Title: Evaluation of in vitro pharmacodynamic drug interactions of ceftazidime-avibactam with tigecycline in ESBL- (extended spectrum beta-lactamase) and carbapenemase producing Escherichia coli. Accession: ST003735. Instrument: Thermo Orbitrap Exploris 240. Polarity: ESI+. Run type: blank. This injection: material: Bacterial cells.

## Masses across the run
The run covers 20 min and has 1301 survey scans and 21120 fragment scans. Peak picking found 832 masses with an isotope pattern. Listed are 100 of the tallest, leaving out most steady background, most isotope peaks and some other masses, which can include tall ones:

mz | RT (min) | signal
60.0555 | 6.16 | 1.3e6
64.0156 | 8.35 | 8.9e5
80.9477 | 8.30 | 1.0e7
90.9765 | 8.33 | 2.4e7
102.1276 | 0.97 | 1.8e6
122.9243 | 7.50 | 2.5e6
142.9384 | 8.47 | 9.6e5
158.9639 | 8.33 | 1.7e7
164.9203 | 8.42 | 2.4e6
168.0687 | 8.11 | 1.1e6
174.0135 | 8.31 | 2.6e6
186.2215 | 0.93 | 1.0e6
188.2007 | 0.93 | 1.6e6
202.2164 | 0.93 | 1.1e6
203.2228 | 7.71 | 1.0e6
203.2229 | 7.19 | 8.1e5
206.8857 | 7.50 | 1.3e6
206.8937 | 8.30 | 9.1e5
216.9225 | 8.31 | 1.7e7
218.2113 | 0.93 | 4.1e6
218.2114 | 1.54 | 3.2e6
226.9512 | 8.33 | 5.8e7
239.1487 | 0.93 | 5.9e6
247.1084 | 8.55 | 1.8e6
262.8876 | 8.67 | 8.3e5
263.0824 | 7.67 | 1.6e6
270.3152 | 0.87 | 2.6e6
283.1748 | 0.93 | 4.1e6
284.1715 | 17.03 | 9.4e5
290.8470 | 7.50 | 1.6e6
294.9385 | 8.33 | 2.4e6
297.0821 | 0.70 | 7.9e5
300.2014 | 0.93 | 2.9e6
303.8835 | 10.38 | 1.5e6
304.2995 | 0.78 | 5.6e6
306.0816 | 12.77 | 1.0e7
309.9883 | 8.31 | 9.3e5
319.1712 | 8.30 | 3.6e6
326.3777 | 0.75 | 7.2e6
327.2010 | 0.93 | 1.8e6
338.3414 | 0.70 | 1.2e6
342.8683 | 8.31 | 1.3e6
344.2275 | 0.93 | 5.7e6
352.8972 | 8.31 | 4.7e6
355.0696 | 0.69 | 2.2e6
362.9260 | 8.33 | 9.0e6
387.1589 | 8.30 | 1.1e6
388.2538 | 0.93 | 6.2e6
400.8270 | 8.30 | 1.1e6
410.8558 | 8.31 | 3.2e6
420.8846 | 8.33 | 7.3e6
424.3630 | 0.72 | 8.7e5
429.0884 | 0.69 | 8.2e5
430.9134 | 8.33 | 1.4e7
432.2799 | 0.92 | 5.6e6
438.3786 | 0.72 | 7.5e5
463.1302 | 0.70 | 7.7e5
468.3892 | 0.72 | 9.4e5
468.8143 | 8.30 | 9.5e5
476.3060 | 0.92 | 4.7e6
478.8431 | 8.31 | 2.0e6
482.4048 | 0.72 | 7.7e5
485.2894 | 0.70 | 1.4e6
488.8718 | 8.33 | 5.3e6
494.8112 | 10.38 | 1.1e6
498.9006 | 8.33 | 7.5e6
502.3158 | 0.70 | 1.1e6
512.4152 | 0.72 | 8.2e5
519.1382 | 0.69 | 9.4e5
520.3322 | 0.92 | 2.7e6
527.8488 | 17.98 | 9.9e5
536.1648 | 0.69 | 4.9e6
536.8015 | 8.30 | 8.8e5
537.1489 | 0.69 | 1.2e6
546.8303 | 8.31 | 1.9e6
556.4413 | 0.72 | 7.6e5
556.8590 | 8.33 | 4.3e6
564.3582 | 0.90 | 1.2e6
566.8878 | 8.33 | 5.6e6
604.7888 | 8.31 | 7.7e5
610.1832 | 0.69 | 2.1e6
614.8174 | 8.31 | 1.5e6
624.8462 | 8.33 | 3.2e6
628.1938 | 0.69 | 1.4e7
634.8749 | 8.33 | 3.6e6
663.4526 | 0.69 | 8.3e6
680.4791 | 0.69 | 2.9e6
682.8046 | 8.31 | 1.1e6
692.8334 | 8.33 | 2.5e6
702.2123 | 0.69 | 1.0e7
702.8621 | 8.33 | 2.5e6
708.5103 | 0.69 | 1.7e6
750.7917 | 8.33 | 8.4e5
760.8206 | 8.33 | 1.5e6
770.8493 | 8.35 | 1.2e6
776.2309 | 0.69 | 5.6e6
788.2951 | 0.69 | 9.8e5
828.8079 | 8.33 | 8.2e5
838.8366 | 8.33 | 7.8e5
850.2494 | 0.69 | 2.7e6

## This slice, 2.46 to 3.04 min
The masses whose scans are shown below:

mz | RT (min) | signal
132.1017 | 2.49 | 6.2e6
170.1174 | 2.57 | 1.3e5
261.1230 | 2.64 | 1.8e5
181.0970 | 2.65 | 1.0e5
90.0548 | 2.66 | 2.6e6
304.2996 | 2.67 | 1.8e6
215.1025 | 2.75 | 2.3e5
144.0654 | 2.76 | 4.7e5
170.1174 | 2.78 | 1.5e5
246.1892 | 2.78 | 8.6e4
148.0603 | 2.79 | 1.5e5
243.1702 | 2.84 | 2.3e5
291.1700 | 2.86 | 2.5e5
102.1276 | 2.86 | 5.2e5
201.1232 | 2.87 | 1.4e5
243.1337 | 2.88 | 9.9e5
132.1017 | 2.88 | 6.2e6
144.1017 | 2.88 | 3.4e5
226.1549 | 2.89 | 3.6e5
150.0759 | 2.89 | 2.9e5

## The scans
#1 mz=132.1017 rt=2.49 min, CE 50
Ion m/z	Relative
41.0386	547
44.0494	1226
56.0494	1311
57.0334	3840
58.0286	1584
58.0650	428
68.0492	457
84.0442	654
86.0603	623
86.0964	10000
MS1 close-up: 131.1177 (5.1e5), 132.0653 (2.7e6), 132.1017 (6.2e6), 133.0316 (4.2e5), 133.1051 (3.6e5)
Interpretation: The ion is C6H14NO2+. Likely class: Carboxylic acids and derivatives.
Annotated peaks:
- 41.0386 C3H5+ loss of C3H9NO2
- 44.0494 C2H6N+ loss of C4H8O2
- 56.0494 C3H6N+ loss of C3H8O2
- 57.0334 C3H5O+ loss of C3H9NO
- 58.0286 C2H4NO+ loss of C4H10O
- 58.0650 C3H8N+ loss of C3H6O2
- 68.0492 C4H6N+
- 84.0442 C4H6NO+
- 86.0603 C4H8NO+ loss of C2H6O
- 86.0964 C5H12N+ loss of CH2O2

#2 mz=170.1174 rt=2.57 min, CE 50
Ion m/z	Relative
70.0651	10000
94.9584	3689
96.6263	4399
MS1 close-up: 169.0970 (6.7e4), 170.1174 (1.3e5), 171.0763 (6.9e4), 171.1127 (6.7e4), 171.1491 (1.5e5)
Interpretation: The ion is C9H16NO2+. A better scan would help confirm this.
Annotated peaks:
- 70.0651 C4H8N+

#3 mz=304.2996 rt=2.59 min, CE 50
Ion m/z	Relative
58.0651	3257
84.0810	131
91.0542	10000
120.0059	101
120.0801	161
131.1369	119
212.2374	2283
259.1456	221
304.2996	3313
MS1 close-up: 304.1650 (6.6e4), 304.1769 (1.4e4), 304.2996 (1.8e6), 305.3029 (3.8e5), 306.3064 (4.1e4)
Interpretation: The ion is C21H38N+. Likely class: Benzene and substituted derivatives.
Annotated peaks:
- 58.0651 C3H8N+
- 91.0542 C7H7+
- 212.2374 C14H30N+ loss of C7H8
- 304.2996 precursor

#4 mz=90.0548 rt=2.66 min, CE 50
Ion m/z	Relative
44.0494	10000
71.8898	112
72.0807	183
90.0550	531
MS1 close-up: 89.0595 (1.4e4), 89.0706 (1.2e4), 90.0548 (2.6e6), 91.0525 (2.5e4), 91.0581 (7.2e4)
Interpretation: The ion is C3H8NO2+.
Annotated peaks:
- 44.0494 C2H6N+ loss of CH2O2
- 90.0550 precursor
Possible structures for C3H7NO2 [M+H]+ (probability):
- Alanine, CC(N)C(=O)O, p=0.26
- Sarcosine, CNCC(=O)O, p=0.03
- something else, p=0.71

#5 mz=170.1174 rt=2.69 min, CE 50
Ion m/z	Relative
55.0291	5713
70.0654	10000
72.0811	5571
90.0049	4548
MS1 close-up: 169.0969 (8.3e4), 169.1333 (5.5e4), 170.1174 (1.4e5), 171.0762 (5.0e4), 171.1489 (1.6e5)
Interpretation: The ion is C9H16NO2+.
Annotated peaks:
- 70.0654 C4H8N+
- 72.0811 C4H10N+ loss of C5H6O2

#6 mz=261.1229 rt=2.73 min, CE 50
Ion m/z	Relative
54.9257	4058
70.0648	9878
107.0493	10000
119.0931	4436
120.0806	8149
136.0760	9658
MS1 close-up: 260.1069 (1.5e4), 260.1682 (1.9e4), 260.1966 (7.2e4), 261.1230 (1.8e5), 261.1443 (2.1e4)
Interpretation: cyclo(tyrosyl-prolyl), O=C1NC(Cc2ccc(O)cc2)C(=O)N2CCCC12 or a close isomer (C14H16N2O3, [M+H]+). Likely class: Carboxylic acids and derivatives.
Annotated peaks:
- 70.0648 C4H8N+
- 107.0493 C7H7O+
- 120.0806 C8H10N+
- 136.0760 C8H10NO+
Possible structures for C14H16N2O3 [M+H]+ (probability):
- cyclo(tyrosyl-prolyl), O=C1NC(Cc2ccc(O)cc2)C(=O)N2CCCC12, p=0.46
- something else, p=0.54

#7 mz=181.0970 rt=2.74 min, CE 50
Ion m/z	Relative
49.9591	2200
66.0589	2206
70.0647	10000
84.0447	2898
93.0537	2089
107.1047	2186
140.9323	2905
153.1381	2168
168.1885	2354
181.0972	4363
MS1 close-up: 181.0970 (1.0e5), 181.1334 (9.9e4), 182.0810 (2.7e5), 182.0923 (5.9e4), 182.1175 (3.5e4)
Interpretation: Tentative composition C9H13N2O2+.

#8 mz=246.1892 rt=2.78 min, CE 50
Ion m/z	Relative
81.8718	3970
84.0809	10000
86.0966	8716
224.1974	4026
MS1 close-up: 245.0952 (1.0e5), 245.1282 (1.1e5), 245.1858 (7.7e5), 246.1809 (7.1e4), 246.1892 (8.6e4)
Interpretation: [M+H]+ of C12H24N2O3; a weak lead is H-Leu-Ile-OH, CCC(C)C(NC(=O)C(N)CC(C)C)C(=O)O or something close to it. What was isolated is the M+1 isotope of that ion.

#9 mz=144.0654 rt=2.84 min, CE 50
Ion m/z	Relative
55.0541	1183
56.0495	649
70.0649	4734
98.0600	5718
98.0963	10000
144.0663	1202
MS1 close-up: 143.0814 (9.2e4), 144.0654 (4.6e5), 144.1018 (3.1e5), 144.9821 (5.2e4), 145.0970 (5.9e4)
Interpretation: Likely formula C6H9NO3 ([M+H]+, ion C6H10NO3+). Likely class: Carboxylic acids and derivatives.
Annotated peaks:
- 55.0541 C4H7+ loss of C2H3NO3
- 56.0495 C3H6N+ loss of C3H4O3
- 70.0649 C4H8N+ loss of C2H2O3
- 98.0600 C5H8NO+ loss of CH2O2
- 144.0663 precursor
Possible structures for C6H9NO3 [M+H]+ (probability):
- O=C1CCCC(C(=O)O)N1, p=0.09
- [(2R)-1-methyl-5-oxopyrrolidin-2-yl] formate, CN1C(=O)CCC1OC=O, p=0.06
- 1-formylpyrrolidine-2-carboxylic acid, O=CN1CCCC1C(=O)O, p=0.04
- something else, p=0.81

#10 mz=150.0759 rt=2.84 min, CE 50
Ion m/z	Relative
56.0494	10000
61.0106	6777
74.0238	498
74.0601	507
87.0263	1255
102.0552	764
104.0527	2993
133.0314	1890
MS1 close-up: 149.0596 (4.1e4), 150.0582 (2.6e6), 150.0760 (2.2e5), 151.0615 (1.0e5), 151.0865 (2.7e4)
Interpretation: Likely formula C5H11NO4 ([M+H]+, ion C5H12NO4+). Some main peaks are unassigned, so the spectrum may be mixed. The spectrum may be mixed.

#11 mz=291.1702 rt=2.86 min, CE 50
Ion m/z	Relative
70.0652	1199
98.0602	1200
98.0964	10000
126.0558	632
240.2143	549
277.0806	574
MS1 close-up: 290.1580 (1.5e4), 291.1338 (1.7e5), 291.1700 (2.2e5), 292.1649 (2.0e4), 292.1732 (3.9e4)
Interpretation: [M+H]+ of C16H22N2O3; a weak lead is ethyl piperidinoacetylaminobenzoate, CCOC(=O)c1ccc(NC(=O)CN2CCCCC2)cc1 or something close to it. Likely class: Benzene and substituted derivatives.
Annotated peaks:
- 70.0652 C4H8N+
- 98.0602 C5H8NO+
- 98.0964 C6H12N+
- 126.0558 C6H8NO2+
Possible structures for C16H22N2O3 [M+H]+ (probability):
- ethyl piperidinoacetylaminobenzoate, CCOC(=O)c1ccc(NC(=O)CN2CCCCC2)cc1, p=0.38
- CN1CCCCC1C(=O)NC(Cc1ccccc1)C(=O)O, p=0.05
- something else, p=0.57

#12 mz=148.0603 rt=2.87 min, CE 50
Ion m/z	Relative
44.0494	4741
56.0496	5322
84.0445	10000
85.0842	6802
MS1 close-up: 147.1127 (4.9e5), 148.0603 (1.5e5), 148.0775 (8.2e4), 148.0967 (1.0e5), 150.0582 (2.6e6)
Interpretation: Likely formula C5H9NO4 ([M+H]+, ion C5H10NO4+). Likely class: Carboxylic acids and derivatives. The spectrum may be mixed.
Annotated peaks:
- 44.0494 C2H6N+
- 56.0496 C3H6N+ loss of C2H4O4
- 84.0445 C4H6NO+ loss of CH2O2 + H2O
Possible structures for C5H9NO4 [M+H]+ (probability):
- glutamic acid, NC(CCC(=O)O)C(=O)O, p=0.32
- 2-Oxo-4-hydroxy-5-aminovalerate, NCC(O)CC(=O)C(=O)O, p=0.04
- 4-Hydroxyglutamate semialdehyde, NC(CC(O)C=O)C(=O)O, p=0.03
- something else, p=0.61

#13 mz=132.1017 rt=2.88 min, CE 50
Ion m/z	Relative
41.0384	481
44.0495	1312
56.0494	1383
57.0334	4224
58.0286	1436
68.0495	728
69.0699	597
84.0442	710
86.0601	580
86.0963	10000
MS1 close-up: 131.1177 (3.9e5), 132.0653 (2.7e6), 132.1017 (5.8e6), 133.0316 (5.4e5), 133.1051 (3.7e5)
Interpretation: Likely Leucine, CC(C)CC(N)C(=O)O or a close isomer (C6H13NO2, [M+H]+).
Annotated peaks:
- 41.0384 C3H5+ loss of C3H9NO2
- 44.0495 C2H6N+ loss of C4H8O2
- 56.0494 C3H6N+ loss of C3H8O2
- 57.0334 C3H5O+ loss of C3H9NO
- 58.0286 C2H4NO+ loss of C4H10O
- 68.0495 C4H6N+
- 69.0699 C5H9+ loss of CH5NO2
- 84.0442 C4H6NO+
- 86.0601 C4H8NO+ loss of C2H6O
- 86.0963 C5H12N+ loss of CH2O2

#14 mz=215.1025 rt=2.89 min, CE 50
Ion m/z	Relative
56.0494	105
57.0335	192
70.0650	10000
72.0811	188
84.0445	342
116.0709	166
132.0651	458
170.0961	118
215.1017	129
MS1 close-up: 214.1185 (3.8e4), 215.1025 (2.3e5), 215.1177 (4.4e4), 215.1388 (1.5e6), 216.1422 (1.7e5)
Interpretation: Likely formula C9H14N2O4 ([M+H]+, ion C9H15N2O4+). Likely class: Carboxylic acids and derivatives. The spectrum may be mixed.
Annotated peaks:
- 70.0650 C4H8N+
- 132.0651 C5H10NO3+ loss of C4H5NO
- 215.1017 precursor

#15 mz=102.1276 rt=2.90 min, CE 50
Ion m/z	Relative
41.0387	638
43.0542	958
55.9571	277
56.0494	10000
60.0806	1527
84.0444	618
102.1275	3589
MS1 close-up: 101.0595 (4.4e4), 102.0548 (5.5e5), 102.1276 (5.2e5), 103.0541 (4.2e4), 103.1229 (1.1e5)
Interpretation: Likely formula C6H15N ([M+H]+, ion C6H16N+). The spectrum may be mixed.

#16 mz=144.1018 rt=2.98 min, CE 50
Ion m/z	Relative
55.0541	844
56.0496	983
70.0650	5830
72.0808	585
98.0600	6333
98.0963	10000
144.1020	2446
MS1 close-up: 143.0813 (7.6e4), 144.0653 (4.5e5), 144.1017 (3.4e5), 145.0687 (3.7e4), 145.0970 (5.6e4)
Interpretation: The ion is C7H14NO2+.
Annotated peaks:
- 55.0541 C4H7+ loss of C3H7NO2
- 56.0496 C3H6N+ loss of C4H8O2
- 70.0650 C4H8N+ loss of C3H6O2
- 72.0808 C4H10N+ loss of C3H4O2
- 98.0600 C5H8NO+ loss of C2H6O
- 98.0963 C6H12N+ loss of CH2O2
- 144.1020 precursor

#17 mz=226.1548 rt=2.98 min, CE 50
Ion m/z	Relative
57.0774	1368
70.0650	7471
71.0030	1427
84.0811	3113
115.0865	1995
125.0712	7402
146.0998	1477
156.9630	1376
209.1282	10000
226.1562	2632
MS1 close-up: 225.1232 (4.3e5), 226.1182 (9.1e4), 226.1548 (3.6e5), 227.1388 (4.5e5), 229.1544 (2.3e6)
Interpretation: Likely formula C11H19N3O2 ([M+H]+, ion C11H20N3O2+). Likely class: Carboxylic acids and derivatives.
Annotated peaks:
- 70.0650 C4H8N+
- 84.0811 C5H10N+
- 115.0865 C5H11N2O+
- 125.0712 C6H9N2O+
- 209.1282 C11H17N2O2+ loss of NH3
- 226.1562 precursor

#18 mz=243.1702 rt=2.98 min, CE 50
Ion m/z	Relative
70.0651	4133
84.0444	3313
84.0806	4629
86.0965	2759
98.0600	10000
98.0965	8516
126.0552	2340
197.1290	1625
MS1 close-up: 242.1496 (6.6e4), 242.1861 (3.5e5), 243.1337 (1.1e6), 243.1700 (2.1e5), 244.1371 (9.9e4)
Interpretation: The ion is C12H23N2O3+.
Annotated peaks:
- 70.0651 C4H8N+
- 84.0444 C4H6NO+
- 84.0806 C5H10N+
- 86.0965 C5H12N+
- 98.0600 C5H8NO+
- 98.0965 C6H12N+
- 126.0552 C6H8NO2+
- 197.1290 C10H17N2O2+ loss of C2H6O

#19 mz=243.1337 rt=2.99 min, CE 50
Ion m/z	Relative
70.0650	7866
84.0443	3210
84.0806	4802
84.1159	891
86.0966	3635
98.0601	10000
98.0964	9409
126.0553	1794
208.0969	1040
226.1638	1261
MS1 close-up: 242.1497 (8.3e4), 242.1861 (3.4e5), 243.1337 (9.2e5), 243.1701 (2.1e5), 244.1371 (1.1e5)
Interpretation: The ion is C11H19N2O4+.
Annotated peaks:
- 70.0650 C4H8N+
- 84.0443 C4H6NO+
- 84.0806 C5H10N+
- 86.0966 C5H12N+
- 98.0601 C5H8NO+
- 98.0964 C6H12N+
- 126.0553 C6H8NO2+
- 208.0969 C11H14NO3+ loss of H2O + NH3

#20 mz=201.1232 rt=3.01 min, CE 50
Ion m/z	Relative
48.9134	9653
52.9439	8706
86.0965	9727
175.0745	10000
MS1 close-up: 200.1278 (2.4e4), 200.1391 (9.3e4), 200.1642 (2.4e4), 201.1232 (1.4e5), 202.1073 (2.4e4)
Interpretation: The ion is C9H17N2O3+. A better scan would help confirm this. Some main peaks are unassigned, so the spectrum may be mixed.

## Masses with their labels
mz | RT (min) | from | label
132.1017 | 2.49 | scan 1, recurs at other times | C6H14NO2+ (perhaps background, or a peak's tail)
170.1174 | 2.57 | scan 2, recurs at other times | probably C9H16NO2+ (perhaps background, or a peak's tail)
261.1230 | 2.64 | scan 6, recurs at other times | cyclo(tyrosyl-prolyl) or an isomer, C14H16N2O3 [M+H]+ (perhaps background, or a peak's tail)
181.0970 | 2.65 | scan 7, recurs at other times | tentatively C9H13N2O2+ (perhaps background, or a peak's tail)
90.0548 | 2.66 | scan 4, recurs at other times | C3H8NO2+ (perhaps background, or a peak's tail)
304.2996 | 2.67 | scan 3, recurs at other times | C21H38N+ (perhaps background, or a peak's tail)
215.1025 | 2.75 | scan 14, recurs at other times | probably C9H14N2O4 [M+H]+ (the spectrum may be mixed) (perhaps background, or a peak's tail)
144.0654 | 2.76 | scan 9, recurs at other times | probably C6H9NO3 [M+H]+ (perhaps background, or a peak's tail)
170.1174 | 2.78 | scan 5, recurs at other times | C9H16NO2+ (perhaps background, or a peak's tail)
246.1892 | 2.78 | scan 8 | perhaps an isotope peak of C12H25N2O3+
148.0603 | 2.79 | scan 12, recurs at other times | probably C5H9NO4 [M+H]+ (the spectrum may be mixed) (perhaps background, or a peak's tail)
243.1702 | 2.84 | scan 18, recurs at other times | C12H23N2O3+ (perhaps background, or a peak's tail)
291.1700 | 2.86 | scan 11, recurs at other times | tentatively ethyl piperidinoacetylaminobenzoate or an isomer, C16H22N2O3 [M+H]+ (perhaps background, or a peak's tail)
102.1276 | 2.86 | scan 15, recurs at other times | probably C6H15N [M+H]+ (the spectrum may be mixed) (perhaps background, or a peak's tail)
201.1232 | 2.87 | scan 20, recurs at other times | probably C9H17N2O3+ (the spectrum may be mixed) (perhaps background, or a peak's tail)
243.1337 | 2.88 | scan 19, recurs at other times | C11H19N2O4+ (perhaps background, or a peak's tail)
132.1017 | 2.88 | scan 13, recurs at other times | likely Leucine or an isomer, C6H13NO2 [M+H]+ (perhaps background, or a peak's tail)
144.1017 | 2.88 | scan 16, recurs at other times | C7H14NO2+ (perhaps background, or a peak's tail)
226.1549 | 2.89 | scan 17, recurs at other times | probably C11H19N3O2 [M+H]+ (perhaps background, or a peak's tail)
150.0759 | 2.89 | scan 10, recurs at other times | probably C5H11NO4 [M+H]+ (the spectrum may be mixed) (perhaps background, or a peak's tail)